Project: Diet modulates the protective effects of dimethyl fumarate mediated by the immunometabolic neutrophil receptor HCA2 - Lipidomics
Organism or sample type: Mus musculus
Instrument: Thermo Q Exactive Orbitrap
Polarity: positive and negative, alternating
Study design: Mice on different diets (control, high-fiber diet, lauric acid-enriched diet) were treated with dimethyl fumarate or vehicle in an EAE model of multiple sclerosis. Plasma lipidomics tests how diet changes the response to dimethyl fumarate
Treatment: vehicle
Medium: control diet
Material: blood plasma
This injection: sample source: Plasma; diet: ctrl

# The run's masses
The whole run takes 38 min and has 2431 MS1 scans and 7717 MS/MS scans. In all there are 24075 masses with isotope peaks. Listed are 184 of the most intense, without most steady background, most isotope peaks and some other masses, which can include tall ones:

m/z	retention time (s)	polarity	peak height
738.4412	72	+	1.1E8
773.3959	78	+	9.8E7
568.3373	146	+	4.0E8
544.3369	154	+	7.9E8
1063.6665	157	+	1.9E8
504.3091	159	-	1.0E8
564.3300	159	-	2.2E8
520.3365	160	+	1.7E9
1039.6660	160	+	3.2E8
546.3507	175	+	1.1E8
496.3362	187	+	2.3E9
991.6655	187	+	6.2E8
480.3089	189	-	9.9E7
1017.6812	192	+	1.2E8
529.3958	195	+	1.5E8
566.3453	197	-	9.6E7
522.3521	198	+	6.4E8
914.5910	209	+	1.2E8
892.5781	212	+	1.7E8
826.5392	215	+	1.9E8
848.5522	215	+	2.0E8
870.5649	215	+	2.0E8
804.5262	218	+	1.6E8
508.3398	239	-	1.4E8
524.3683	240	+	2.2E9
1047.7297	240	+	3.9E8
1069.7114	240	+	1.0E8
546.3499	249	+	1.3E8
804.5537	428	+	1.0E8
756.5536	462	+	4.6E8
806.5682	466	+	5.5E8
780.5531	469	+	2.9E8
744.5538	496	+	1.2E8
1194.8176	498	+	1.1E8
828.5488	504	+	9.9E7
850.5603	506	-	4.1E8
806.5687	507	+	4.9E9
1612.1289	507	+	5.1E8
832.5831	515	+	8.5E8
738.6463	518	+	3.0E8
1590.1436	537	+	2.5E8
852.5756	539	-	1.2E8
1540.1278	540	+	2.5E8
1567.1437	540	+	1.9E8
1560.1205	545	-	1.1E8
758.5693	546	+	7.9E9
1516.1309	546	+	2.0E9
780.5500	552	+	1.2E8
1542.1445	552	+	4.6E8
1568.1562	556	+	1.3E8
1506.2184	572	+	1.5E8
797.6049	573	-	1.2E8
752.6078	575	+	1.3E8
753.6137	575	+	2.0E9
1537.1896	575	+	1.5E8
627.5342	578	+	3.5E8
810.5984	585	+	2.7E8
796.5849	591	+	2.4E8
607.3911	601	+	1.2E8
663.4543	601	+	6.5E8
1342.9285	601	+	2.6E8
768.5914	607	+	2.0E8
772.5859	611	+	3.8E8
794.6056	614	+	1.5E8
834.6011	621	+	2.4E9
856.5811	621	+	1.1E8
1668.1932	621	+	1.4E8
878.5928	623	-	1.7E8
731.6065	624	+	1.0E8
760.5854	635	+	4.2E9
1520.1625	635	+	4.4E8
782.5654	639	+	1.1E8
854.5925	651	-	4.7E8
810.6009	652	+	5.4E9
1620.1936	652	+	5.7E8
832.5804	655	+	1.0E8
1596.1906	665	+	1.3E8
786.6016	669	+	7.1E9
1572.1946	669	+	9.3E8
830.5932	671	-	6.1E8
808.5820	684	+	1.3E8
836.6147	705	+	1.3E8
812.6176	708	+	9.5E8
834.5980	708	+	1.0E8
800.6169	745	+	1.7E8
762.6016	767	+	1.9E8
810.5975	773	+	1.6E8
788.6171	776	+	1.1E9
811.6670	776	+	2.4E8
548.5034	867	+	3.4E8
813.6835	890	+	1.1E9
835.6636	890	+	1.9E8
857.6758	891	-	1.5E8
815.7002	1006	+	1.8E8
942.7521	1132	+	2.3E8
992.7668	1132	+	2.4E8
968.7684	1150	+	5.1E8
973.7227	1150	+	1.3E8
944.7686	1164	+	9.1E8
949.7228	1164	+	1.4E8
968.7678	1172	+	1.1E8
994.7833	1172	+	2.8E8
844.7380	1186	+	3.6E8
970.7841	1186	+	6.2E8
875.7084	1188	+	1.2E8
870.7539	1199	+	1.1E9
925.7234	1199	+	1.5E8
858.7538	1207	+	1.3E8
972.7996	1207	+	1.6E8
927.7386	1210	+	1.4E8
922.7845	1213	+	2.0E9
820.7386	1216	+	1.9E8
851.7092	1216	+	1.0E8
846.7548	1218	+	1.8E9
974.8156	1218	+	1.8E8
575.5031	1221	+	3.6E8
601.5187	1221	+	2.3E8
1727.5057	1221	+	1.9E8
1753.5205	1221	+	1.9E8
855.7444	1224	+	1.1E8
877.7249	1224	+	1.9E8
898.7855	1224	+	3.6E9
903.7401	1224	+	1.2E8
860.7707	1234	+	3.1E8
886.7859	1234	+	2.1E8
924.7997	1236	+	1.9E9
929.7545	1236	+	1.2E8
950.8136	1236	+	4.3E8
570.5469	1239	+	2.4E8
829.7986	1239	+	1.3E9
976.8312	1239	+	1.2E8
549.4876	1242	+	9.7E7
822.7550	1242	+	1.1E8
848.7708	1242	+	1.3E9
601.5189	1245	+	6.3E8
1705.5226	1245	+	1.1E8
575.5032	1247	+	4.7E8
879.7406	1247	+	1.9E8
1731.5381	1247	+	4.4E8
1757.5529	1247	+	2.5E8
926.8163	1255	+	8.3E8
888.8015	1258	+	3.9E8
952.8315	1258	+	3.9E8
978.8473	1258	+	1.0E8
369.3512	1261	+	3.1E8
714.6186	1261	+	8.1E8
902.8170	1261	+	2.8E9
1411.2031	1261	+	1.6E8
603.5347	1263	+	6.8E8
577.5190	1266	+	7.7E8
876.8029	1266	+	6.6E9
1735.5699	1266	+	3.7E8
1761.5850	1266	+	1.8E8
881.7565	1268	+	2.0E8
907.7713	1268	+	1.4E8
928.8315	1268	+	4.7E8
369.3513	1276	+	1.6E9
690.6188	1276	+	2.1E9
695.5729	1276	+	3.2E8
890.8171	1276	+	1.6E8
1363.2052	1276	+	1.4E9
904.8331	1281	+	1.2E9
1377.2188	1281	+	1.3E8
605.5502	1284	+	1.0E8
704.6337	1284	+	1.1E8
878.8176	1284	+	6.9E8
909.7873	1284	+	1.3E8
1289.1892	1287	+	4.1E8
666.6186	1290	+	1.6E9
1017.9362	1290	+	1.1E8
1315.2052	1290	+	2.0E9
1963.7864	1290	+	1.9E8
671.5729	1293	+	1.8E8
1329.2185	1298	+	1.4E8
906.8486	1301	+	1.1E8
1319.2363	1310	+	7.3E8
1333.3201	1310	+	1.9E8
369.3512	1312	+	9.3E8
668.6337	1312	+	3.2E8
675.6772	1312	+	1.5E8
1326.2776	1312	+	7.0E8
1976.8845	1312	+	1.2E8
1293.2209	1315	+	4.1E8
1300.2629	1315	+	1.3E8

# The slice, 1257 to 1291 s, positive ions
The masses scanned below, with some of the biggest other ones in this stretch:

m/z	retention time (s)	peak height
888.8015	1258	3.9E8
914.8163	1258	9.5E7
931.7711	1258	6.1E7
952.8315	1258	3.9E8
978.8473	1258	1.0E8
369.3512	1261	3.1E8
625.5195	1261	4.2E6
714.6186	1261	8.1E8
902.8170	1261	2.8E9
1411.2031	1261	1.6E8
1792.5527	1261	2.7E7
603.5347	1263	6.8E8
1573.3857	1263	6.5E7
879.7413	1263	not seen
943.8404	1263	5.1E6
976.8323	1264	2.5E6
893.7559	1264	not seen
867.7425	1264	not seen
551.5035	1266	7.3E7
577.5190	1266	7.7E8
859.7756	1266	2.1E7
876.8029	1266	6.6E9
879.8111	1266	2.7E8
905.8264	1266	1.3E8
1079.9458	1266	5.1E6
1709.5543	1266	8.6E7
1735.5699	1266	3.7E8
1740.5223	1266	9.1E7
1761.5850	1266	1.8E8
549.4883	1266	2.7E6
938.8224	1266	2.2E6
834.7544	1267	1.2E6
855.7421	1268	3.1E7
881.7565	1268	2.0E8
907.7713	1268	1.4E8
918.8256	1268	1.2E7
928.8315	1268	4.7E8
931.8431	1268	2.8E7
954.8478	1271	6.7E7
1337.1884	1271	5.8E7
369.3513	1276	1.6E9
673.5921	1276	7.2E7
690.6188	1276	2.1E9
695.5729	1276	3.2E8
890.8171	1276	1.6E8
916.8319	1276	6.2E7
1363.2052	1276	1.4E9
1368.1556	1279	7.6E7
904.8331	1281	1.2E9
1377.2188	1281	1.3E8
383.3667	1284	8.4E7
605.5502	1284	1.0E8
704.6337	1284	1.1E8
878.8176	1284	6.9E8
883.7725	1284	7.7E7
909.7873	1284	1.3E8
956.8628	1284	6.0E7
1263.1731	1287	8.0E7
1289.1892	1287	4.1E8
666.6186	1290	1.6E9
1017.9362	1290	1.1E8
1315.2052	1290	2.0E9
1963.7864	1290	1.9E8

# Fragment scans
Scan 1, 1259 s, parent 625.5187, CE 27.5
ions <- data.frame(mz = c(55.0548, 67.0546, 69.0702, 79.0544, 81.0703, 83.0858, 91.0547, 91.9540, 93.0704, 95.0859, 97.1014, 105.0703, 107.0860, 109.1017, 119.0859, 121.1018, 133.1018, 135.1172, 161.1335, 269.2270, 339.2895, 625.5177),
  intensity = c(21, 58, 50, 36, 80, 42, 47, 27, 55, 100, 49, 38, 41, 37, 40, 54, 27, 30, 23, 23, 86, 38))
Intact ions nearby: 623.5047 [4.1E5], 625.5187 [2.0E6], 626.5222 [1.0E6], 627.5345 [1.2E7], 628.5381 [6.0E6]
C41H69O4+; most likely C41H70O5 as [M+H-H2O]+. No structure assigned. Confidence 0.90.
Fragment ions: 55.0548 C4H7+ | 67.0546 C5H7+ | 69.0702 C5H9+ | 79.0544 C6H7+ | 81.0703 C6H9+ | 83.0858 C6H11+ | 91.0547 C7H7+ | 93.0704 C7H9+ | 95.0859 C7H11+ | 97.1014 C7H13+ | 105.0703 C8H9+ | 107.0860 C8H11+ | 109.1017 C8H13+ | 119.0859 C9H11+ | 121.1018 C9H13+ | 133.1018 C10H13+ | 135.1172 C10H15+ | 161.1335 C12H17+ | 269.2270 C20H29+ | 339.2895 C21H39O3+ | 625.5177 precursor

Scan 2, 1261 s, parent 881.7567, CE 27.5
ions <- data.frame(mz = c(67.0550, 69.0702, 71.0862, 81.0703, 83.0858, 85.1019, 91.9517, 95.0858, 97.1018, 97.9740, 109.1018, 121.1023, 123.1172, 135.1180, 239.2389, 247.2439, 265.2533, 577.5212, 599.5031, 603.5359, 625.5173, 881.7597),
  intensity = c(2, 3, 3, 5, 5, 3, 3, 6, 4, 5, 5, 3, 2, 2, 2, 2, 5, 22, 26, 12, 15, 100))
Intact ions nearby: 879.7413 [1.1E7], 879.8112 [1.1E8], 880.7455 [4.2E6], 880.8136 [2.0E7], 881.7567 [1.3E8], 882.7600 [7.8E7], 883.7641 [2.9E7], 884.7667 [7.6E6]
C55H102NaO6+; most likely C55H102O6 as [M+Na]+. No structure assigned. Confidence 0.93.
Fragment ions: 67.0550 C5H7+ | 69.0702 C5H9+ | 71.0862 C5H11+ | 81.0703 C6H9+ | 83.0858 C6H11+ | 85.1019 C6H13+ | 95.0858 C7H11+ | 97.1018 C7H13+ | 109.1018 C8H13+ | 121.1023 C9H13+ | 123.1172 C9H15+ | 135.1180 C10H15+ | 239.2389 C16H31O+ | 247.2439 C18H31+ | 625.5173 C39H70NaO4+ | 881.7597 precursor

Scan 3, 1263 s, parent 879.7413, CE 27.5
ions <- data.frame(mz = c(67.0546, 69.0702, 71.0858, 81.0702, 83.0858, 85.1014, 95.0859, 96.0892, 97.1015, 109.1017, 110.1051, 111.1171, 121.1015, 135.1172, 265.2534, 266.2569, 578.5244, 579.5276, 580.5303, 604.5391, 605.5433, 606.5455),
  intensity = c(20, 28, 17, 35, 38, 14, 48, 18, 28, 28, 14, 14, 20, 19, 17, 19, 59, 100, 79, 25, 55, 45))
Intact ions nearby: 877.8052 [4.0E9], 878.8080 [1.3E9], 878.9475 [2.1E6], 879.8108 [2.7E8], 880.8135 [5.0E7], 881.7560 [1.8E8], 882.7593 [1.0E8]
Ion formula C55H100NaO6+; adduct and structure open. Confidence 0.93. Likely class: Glycerolipids. A better scan would help confirm this.
Fragment ions: 67.0546 C5H7+ | 69.0702 C5H9+ | 71.0858 C5H11+ | 81.0702 C6H9+ | 83.0858 C6H11+ | 85.1014 C6H13+ | 95.0859 C7H11+ | 97.1015 C7H13+ | 109.1017 C8H13+ | 111.1171 C8H15+ | 121.1015 C9H13+ | 135.1172 C10H15+ | 265.2534 C18H33O+

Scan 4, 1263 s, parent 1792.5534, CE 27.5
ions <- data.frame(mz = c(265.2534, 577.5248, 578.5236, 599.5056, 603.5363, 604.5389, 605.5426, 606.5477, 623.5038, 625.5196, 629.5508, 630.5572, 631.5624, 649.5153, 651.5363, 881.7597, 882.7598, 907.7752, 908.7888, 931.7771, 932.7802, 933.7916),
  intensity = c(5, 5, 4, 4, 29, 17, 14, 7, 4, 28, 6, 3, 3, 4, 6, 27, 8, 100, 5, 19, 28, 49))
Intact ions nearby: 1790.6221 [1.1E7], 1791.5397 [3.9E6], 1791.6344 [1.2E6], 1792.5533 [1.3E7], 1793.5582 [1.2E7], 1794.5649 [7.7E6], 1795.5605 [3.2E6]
Tentative composition C114H208NaO12+. Another ion of the same compound would help confirm this. Much of the strong signal is not assigned to this ion.

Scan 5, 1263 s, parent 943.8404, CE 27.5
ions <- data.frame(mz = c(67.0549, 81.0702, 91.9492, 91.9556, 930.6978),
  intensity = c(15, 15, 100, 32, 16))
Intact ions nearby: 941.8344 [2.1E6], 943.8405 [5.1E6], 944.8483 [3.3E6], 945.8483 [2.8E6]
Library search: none. No confident formula. Low-mass fragments fit 81.0702 C6H9+, 67.0549 C5H7+.

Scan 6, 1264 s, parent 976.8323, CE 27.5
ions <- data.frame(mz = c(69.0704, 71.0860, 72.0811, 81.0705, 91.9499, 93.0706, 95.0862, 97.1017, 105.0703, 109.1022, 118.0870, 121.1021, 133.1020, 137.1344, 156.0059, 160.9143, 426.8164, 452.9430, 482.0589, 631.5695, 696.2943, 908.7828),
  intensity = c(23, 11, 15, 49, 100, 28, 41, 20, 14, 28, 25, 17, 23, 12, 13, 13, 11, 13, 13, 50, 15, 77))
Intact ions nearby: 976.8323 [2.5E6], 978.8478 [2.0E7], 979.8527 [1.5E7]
Tentative composition C63H110NO6+. Confidence 0.81. Likely class: Glycerolipids.
Fragment ions: 69.0704 C5H9+ | 71.0860 C5H11+ | 81.0705 C6H9+ | 93.0706 C7H9+ | 95.0862 C7H11+ | 97.1017 C7H13+ | 105.0703 C8H9+ | 109.1022 C8H13+ | 121.1021 C9H13+ | 133.1020 C10H13+ | 631.5695 C41H75O4+ | 908.7828 C62H102NO3+

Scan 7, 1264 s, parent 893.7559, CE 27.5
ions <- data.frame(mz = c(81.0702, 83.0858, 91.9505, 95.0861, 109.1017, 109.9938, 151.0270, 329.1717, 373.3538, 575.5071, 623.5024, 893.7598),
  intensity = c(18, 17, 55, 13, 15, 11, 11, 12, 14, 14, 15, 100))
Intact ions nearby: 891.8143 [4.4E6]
Ion formula C56H102NaO6+; adduct and structure open. Another ion of the same compound would help confirm this. Confidence 0.97.
Fragment ions: 81.0702 C6H9+ | 83.0858 C6H11+ | 95.0861 C7H11+ | 109.1017 C8H13+ | 329.1717 C18H26NaO4+ | 623.5024 C39H68NaO4+ | 893.7598 precursor

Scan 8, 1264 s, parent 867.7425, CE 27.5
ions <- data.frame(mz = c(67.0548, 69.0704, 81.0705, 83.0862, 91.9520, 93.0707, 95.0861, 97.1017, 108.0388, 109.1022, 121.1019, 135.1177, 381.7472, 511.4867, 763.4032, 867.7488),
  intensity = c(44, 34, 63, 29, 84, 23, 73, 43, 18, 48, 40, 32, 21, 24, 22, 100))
Ion formula C54H100NaO6+; adduct and structure open. Confidence 0.95. Likely class: Glycerolipids.
Fragment ions: 67.0548 C5H7+ | 69.0704 C5H9+ | 81.0705 C6H9+ | 83.0862 C6H11+ | 93.0707 C7H9+ | 95.0861 C7H11+ | 97.1017 C7H13+ | 109.1022 C8H13+ | 121.1019 C9H13+ | 135.1177 C10H15+ | 867.7488 precursor

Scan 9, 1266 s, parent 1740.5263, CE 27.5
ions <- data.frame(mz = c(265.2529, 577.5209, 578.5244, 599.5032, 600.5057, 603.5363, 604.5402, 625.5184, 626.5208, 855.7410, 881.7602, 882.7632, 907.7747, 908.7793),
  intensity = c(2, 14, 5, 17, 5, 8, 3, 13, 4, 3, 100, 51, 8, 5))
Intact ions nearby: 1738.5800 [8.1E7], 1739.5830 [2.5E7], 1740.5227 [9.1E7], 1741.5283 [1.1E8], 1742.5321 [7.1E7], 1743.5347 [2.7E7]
Elutes with scan 2, and the two masses fit one molecule, C55H102O6, as [M+Na]+ there and [2M+Na]+ here. So this ion is probably C110H204NaO12+.

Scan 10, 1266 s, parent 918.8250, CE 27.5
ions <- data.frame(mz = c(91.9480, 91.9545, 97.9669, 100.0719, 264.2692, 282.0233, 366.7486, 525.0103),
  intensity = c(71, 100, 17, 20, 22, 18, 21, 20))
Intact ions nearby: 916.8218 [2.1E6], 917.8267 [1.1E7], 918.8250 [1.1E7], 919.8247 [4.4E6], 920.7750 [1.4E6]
Tentative composition C58H110NO6+. What was isolated is the M+2 isotope of that ion.

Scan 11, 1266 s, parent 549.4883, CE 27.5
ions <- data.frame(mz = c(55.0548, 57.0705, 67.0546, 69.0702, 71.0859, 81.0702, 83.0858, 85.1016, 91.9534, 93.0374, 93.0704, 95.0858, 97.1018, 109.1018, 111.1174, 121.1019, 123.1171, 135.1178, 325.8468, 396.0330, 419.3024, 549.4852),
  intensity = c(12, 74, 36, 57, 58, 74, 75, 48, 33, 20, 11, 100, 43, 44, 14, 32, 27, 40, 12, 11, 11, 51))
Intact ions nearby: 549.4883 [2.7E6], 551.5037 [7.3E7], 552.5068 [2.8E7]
C35H65O4+; most likely C35H66O5 as [M+H-H2O]+. No structure assigned. Confidence 0.95.
Fragment ions: 55.0548 C4H7+ | 57.0705 C4H9+ | 67.0546 C5H7+ | 69.0702 C5H9+ | 71.0859 C5H11+ | 81.0702 C6H9+ | 83.0858 C6H11+ | 85.1016 C6H13+ | 93.0704 C7H9+ | 95.0858 C7H11+ | 97.1018 C7H13+ | 109.1018 C8H13+ | 111.1174 C8H15+ | 121.1019 C9H13+ | 123.1171 C9H15+ | 135.1178 C10H15+ | 549.4852 precursor

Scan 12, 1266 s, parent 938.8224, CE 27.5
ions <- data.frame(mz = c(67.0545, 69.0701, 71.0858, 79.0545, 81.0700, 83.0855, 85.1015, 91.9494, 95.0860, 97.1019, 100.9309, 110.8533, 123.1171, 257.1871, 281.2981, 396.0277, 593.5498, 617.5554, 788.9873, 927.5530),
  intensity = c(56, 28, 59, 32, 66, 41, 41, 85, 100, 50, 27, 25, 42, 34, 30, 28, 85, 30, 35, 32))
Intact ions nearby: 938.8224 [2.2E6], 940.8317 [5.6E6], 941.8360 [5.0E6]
Ion formula C60H108NO6+; adduct and structure open. A better scan would help confirm this. Confidence 0.97.
Fragment ions: 67.0545 C5H7+ | 69.0701 C5H9+ | 71.0858 C5H11+ | 79.0545 C6H7+ | 81.0700 C6H9+ | 83.0855 C6H11+ | 85.1015 C6H13+ | 95.0860 C7H11+ | 97.1019 C7H13+ | 123.1171 C9H15+ | 593.5498 C38H73O4+

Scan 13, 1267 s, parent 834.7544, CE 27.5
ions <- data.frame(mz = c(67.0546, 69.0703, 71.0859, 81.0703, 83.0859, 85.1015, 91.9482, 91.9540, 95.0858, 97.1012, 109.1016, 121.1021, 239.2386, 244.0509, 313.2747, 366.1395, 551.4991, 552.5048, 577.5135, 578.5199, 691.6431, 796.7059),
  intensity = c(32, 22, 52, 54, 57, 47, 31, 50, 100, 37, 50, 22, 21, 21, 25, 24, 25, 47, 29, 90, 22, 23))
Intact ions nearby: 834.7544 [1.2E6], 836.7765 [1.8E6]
Ion formula C52H100NO6+; adduct and structure open. Confidence 0.93. Likely class: Glycerolipids.
Fragment ions: 67.0546 C5H7+ | 69.0703 C5H9+ | 71.0859 C5H11+ | 81.0703 C6H9+ | 83.0859 C6H11+ | 85.1015 C6H13+ | 95.0858 C7H11+ | 97.1012 C7H13+ | 109.1016 C8H13+ | 121.1021 C9H13+ | 239.2386 C16H31O+ | 313.2747 C19H37O3+ | 552.5048 C34H66NO4+ | 578.5199 C36H68NO4+

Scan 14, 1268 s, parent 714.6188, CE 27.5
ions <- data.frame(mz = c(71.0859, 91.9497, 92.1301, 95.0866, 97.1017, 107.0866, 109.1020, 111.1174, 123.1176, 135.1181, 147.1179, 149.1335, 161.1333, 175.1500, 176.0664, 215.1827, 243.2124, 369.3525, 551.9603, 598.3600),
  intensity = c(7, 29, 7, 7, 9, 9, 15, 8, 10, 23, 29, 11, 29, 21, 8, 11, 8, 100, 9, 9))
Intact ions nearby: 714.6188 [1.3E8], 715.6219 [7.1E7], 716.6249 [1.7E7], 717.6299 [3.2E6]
Level 3: CE 22:6 | C49H76O2 | [M+NH4]+.
Fragment ions: 71.0859 C5H11+ | 95.0866 C7H11+ | 97.1017 C7H13+ | 107.0866 C8H11+ | 109.1020 C8H13+ | 111.1174 C8H15+ | 123.1176 C9H15+ | 135.1181 C10H15+ | 147.1179 C11H15+ | 149.1335 C11H17+ | 161.1333 C12H17+ | 175.1500 C13H19+ | 243.2124 C18H27+ | 369.3525 C27H45+

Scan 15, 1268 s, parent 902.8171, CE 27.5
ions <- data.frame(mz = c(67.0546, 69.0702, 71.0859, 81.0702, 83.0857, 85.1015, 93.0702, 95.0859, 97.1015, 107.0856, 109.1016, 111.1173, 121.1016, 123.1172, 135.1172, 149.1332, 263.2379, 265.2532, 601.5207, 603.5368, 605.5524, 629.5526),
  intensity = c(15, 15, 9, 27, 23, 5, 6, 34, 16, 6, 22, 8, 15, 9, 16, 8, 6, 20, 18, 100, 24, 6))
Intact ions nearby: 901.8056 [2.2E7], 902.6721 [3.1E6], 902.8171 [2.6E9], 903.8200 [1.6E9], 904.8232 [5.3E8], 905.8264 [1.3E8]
Level 3: TG 54:3 | C57H104O6 | [M+NH4]+.
Fragment ions: 67.0546 C5H7+ | 69.0702 C5H9+ | 71.0859 C5H11+ | 81.0702 C6H9+ | 83.0857 C6H11+ | 85.1015 C6H13+ | 93.0702 C7H9+ | 95.0859 C7H11+ | 97.1015 C7H13+ | 107.0856 C8H11+ | 109.1016 C8H13+ | 111.1173 C8H15+ | 121.1016 C9H13+ | 123.1172 C9H15+ | 135.1172 C10H15+ | 149.1332 C11H17+ | 263.2379 C18H31O+ | 265.2532 C18H33O+ | 601.5207 C39H69O4+ | 603.5368 C39H71O4+ | 605.5524 C39H73O4+ | 629.5526 C41H73O4+

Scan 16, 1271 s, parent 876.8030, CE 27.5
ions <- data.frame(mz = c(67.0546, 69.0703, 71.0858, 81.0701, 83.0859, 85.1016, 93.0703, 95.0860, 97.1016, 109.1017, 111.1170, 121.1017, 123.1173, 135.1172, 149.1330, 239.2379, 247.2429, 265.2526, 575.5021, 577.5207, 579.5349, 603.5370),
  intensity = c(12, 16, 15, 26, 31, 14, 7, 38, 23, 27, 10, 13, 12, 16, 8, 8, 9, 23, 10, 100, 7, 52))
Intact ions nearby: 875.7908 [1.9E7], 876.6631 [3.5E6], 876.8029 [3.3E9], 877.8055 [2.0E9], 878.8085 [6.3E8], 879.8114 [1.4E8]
Elutes with scan 2, and together they fit one molecule, C55H102O6, as [M+Na]+ there and [M+NH4]+ here. Level 3: TG 52:2 | C55H102O6 | [M+NH4]+. Only the total of carbons and double bonds is known.
Fragment ions: 67.0546 C5H7+ | 69.0703 C5H9+ | 71.0858 C5H11+ | 81.0701 C6H9+ | 83.0859 C6H11+ | 85.1016 C6H13+ | 93.0703 C7H9+ | 95.0860 C7H11+ | 97.1016 C7H13+ | 109.1017 C8H13+ | 111.1170 C8H15+ | 121.1017 C9H13+ | 123.1173 C9H15+ | 135.1172 C10H15+ | 149.1330 C11H17+ | 239.2379 C16H31O+ | 247.2429 C18H31+ | 265.2526 C18H33O+ | 575.5021 C37H67O4+ | 577.5207 C37H69O4+ | 579.5349 C37H71O4+ | 603.5370 C39H71O4+

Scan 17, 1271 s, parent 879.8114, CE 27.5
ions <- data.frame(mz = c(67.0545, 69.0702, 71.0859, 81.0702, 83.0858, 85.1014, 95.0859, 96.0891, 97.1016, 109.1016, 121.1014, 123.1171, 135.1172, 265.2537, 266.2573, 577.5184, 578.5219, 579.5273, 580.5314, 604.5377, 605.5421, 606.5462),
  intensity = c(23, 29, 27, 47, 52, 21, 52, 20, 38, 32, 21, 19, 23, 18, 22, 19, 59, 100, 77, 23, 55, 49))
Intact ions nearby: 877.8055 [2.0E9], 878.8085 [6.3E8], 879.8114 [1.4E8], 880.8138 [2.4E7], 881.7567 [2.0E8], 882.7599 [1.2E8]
Ion formula C54H107N2O6+; adduct and structure open. Another ion of the same compound would help confirm this. Confidence 0.97.
Fragment ions: 67.0545 C5H7+ | 69.0702 C5H9+ | 71.0859 C5H11+ | 81.0702 C6H9+ | 83.0858 C6H11+ | 85.1014 C6H13+ | 95.0859 C7H11+ | 97.1016 C7H13+ | 109.1016 C8H13+ | 121.1014 C9H13+ | 123.1171 C9H15+ | 135.1172 C10H15+ | 265.2537 C18H33O+ | 580.5314 C36H70NO4+ | 606.5462 C38H72NO4+

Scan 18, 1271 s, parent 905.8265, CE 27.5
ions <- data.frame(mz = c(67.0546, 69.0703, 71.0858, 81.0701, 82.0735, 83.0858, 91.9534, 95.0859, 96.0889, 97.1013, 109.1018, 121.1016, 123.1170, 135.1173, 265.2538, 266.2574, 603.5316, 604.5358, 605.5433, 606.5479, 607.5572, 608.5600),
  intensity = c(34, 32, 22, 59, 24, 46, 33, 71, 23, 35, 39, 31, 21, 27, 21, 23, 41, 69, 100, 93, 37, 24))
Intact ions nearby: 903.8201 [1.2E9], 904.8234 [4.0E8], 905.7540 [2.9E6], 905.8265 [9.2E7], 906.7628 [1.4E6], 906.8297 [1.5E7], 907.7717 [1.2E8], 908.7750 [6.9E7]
Ion formula C56H109N2O6+; adduct and structure open. Another ion of the same compound would help confirm this. Confidence 0.93.
Fragment ions: 67.0546 C5H7+ | 69.0703 C5H9+ | 71.0858 C5H11+ | 81.0701 C6H9+ | 83.0858 C6H11+ | 95.0859 C7H11+ | 97.1013 C7H13+ | 109.1018 C8H13+ | 121.1016 C9H13+ | 123.1170 C9H15+ | 135.1173 C10H15+ | 265.2538 C18H33O+ | 603.5316 C34H71N2O6+ | 604.5358 C38H70NO4+ | 605.5433 C34H73N2O6+ | 606.5479 C38H72NO4+ | 608.5600 C38H74NO4+

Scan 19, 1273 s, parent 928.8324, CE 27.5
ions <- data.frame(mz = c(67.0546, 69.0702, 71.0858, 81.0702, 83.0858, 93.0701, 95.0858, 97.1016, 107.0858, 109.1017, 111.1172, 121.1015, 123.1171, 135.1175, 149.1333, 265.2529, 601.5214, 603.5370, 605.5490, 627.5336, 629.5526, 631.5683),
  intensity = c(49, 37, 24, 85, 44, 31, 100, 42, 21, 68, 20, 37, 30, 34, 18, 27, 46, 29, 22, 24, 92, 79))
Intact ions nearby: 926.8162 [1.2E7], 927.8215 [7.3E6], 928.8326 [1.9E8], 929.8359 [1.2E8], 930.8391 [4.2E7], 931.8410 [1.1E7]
Level 3: TG 56:4 | C59H106O6 | [M+NH4]+.
Fragment ions: 67.0546 C5H7+ | 69.0702 C5H9+ | 71.0858 C5H11+ | 81.0702 C6H9+ | 83.0858 C6H11+ | 93.0701 C7H9+ | 95.0858 C7H11+ | 97.1016 C7H13+ | 107.0858 C8H11+ | 109.1017 C8H13+ | 111.1172 C8H15+ | 121.1015 C9H13+ | 123.1171 C9H15+ | 135.1175 C10H15+ | 149.1333 C11H17+ | 265.2529 C18H33O+ | 601.5214 C39H69O4+ | 603.5370 C39H71O4+ | 605.5490 C39H73O4+ | 627.5336 C41H71O4+ | 629.5526 C41H73O4+ | 631.5683 C41H75O4+

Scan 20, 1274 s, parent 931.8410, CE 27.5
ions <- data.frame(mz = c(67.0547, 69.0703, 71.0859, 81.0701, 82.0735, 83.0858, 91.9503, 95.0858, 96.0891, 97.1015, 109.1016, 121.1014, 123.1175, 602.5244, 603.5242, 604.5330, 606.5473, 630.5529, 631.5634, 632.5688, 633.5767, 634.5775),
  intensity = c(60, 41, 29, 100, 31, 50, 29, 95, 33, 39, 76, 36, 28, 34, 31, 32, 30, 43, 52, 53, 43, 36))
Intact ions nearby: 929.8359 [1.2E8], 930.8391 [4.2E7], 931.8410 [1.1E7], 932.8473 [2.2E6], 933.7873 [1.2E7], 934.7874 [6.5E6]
Ion formula C58H111N2O6+; adduct and structure open. Another ion of the same compound would help confirm this. Confidence 0.97.
Fragment ions: 67.0547 C5H7+ | 69.0703 C5H9+ | 71.0859 C5H11+ | 81.0701 C6H9+ | 83.0858 C6H11+ | 95.0858 C7H11+ | 97.1015 C7H13+ | 109.1016 C8H13+ | 121.1014 C9H13+ | 123.1175 C9H15+ | 604.5330 C38H70NO4+ | 606.5473 C38H72NO4+ | 630.5529 C40H72NO4+ | 633.5767 C36H77N2O6+ | 634.5775 C40H76NO4+

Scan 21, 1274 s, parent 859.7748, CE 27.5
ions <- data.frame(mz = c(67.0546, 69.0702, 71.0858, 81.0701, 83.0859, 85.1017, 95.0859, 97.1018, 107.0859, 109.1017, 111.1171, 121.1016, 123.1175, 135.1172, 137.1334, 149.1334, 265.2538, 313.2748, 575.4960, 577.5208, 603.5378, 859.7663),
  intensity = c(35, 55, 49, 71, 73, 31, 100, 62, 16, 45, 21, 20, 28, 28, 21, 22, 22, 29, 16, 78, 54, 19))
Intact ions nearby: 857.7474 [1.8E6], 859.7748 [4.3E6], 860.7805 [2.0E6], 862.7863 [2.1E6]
Appears at about the same time as scan 16, and together they fit one molecule, C55H102O6, as [M+NH4]+ there and [M+H]+ here. The ion is then C55H103O6+.
Fragment ions: 67.0546 C5H7+ | 69.0702 C5H9+ | 71.0858 C5H11+ | 81.0701 C6H9+ | 83.0859 C6H11+ | 85.1017 C6H13+ | 95.0859 C7H11+ | 97.1018 C7H13+ | 107.0859 C8H11+ | 109.1017 C8H13+ | 111.1171 C8H15+ | 121.1016 C9H13+ | 123.1175 C9H15+ | 135.1172 C10H15+ | 137.1334 C10H17+ | 149.1334 C11H17+ | 265.2538 C18H33O+ | 313.2748 C19H37O3+ | 577.5208 C37H69O4+ | 603.5378 C39H71O4+

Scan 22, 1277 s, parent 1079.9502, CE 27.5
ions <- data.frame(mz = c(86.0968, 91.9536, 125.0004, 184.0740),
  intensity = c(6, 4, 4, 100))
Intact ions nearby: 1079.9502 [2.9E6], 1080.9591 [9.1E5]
Tentative composition C65H128N2O7P+. Confidence 0.71.
Fragment ions: 86.0968 C5H12N+ | 184.0740 C5H15NO4P+

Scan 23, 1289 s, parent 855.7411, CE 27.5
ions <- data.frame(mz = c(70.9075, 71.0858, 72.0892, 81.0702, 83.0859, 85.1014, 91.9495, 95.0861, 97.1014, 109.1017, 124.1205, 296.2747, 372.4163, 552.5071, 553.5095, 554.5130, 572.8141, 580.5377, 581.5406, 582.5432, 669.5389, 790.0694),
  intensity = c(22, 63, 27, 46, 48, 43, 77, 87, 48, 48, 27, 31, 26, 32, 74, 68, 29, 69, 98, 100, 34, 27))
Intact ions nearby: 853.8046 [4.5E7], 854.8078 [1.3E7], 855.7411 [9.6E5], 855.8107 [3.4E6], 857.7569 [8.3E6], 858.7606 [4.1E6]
Ion formula C55H99O6+; adduct and structure open. A better scan would help confirm this. The spectrum may be mixed.

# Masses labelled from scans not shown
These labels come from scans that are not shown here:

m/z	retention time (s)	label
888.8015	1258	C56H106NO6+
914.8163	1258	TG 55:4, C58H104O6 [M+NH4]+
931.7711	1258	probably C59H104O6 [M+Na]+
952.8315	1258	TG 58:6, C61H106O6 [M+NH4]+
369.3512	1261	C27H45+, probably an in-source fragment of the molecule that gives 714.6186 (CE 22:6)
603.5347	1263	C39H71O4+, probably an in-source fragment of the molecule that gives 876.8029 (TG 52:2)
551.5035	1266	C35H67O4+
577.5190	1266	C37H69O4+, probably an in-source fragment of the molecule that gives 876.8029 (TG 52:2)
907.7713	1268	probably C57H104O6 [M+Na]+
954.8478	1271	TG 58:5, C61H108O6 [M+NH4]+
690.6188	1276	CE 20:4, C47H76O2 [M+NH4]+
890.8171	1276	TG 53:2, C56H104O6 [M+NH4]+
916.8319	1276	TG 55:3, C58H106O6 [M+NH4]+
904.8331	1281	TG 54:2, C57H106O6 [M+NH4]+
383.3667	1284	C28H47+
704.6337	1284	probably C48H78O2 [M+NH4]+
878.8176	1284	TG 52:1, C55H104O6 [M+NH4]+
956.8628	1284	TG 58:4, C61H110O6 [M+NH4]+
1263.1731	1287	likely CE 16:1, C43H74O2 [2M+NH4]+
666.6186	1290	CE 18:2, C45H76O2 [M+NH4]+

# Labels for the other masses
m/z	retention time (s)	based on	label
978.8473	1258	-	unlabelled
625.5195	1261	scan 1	probably C41H70O5 [M+H-H2O]+
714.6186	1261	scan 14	CE 22:6, C49H76O2 [M+NH4]+
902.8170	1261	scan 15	TG 54:3, C57H104O6 [M+NH4]+
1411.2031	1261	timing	probably [2M+NH4]+ of the molecule that gives 714.6186 (CE 22:6)
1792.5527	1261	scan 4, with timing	probably [2M+Na]+ of the molecule that gives 902.8170 (TG 54:3)
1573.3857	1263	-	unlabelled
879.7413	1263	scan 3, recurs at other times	probably C55H100NaO6+ (not in the survey scan, so doubtful) (perhaps background, or a peak's tail)
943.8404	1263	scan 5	unlabelled
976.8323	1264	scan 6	tentatively C63H110NO6+
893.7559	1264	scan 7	probably C56H102NaO6+ (not in the survey scan, so doubtful)
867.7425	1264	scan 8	C54H100NaO6+ (not in the survey scan, so doubtful)
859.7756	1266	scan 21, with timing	probably [M+H]+ of the molecule that gives 876.8029 (TG 52:2)
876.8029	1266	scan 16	TG 52:2, C55H102O6 [M+NH4]+
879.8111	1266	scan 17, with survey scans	probably an isotope peak of 876.8029, and not the ion that its scan alone suggests
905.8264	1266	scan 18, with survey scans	probably an isotope peak of 902.8170, and not the ion that its scan alone suggests
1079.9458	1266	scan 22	tentatively C65H128N2O7P+
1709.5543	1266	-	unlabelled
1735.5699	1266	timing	probably [2M+NH4]+ of the molecule that gives 876.8029 (TG 52:2)
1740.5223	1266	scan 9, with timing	probably [2M+Na]+ of the molecule that gives 876.8029 (TG 52:2)
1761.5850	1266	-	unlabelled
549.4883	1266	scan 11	probably C35H66O5 [M+H-H2O]+
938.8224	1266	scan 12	probably C60H108NO6+
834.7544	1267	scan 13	C52H100NO6+
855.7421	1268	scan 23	probably C55H99O6+ (the spectrum may be mixed)
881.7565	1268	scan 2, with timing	probably [M+Na]+ of the molecule that gives 876.8029 (TG 52:2)
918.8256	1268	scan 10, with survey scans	probably an isotope peak of 916.8319
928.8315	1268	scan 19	TG 56:4, C59H106O6 [M+NH4]+
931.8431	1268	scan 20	probably C58H111N2O6+
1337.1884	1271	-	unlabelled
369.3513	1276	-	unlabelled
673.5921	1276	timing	probably [M+H]+ of the molecule that gives 690.6188 (CE 20:4)
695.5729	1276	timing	probably [M+Na]+ of the molecule that gives 690.6188 (CE 20:4)
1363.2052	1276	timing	probably [2M+NH4]+ of the molecule that gives 690.6188 (CE 20:4)
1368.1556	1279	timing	probably [2M+Na]+ of the molecule that gives 690.6188 (CE 20:4)
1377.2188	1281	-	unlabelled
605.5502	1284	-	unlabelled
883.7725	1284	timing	probably [M+Na]+ of the molecule that gives 878.8176 (TG 52:1)
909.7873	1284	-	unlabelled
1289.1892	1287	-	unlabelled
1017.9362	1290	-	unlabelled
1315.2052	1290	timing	probably [2M+NH4]+ of the molecule that gives 666.6186 (CE 18:2)
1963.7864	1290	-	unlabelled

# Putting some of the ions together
- At 1261 s, 2 masses probably come from one molecule, TG 54:3 (C57H104O6): 902.8170 [M+NH4]+ and 1792.5527 [2M+Na]+.
- At 1261 s, 3 masses probably come from one molecule, CE 22:6 (C49H76O2): 714.6186 [M+NH4]+, 1411.2031 [2M+NH4]+ and 369.3512 fragment.
- At 1266 s, 7 masses probably come from one molecule, TG 52:2 (C55H102O6): 876.8029 [M+NH4]+, 859.7756 [M+H]+, 881.7565 [M+Na]+, 1740.5223 [2M+Na]+, 1735.5699 [2M+NH4]+, 577.5190 fragment and 603.5347 fragment.
- At 1276 s, 5 masses probably come from one molecule, CE 20:4 (C47H76O2): 690.6188 [M+NH4]+, 673.5921 [M+H]+, 695.5729 [M+Na]+, 1368.1556 [2M+Na]+ and 1363.2052 [2M+NH4]+.
- At 1284 s, 2 masses probably come from one molecule, TG 52:1 (C55H104O6): 878.8176 [M+NH4]+ and 883.7725 [M+Na]+.
- At 1290 s, 2 masses probably come from one molecule, CE 18:2 (C45H76O2): 666.6186 [M+NH4]+ and 1315.2052 [2M+NH4]+.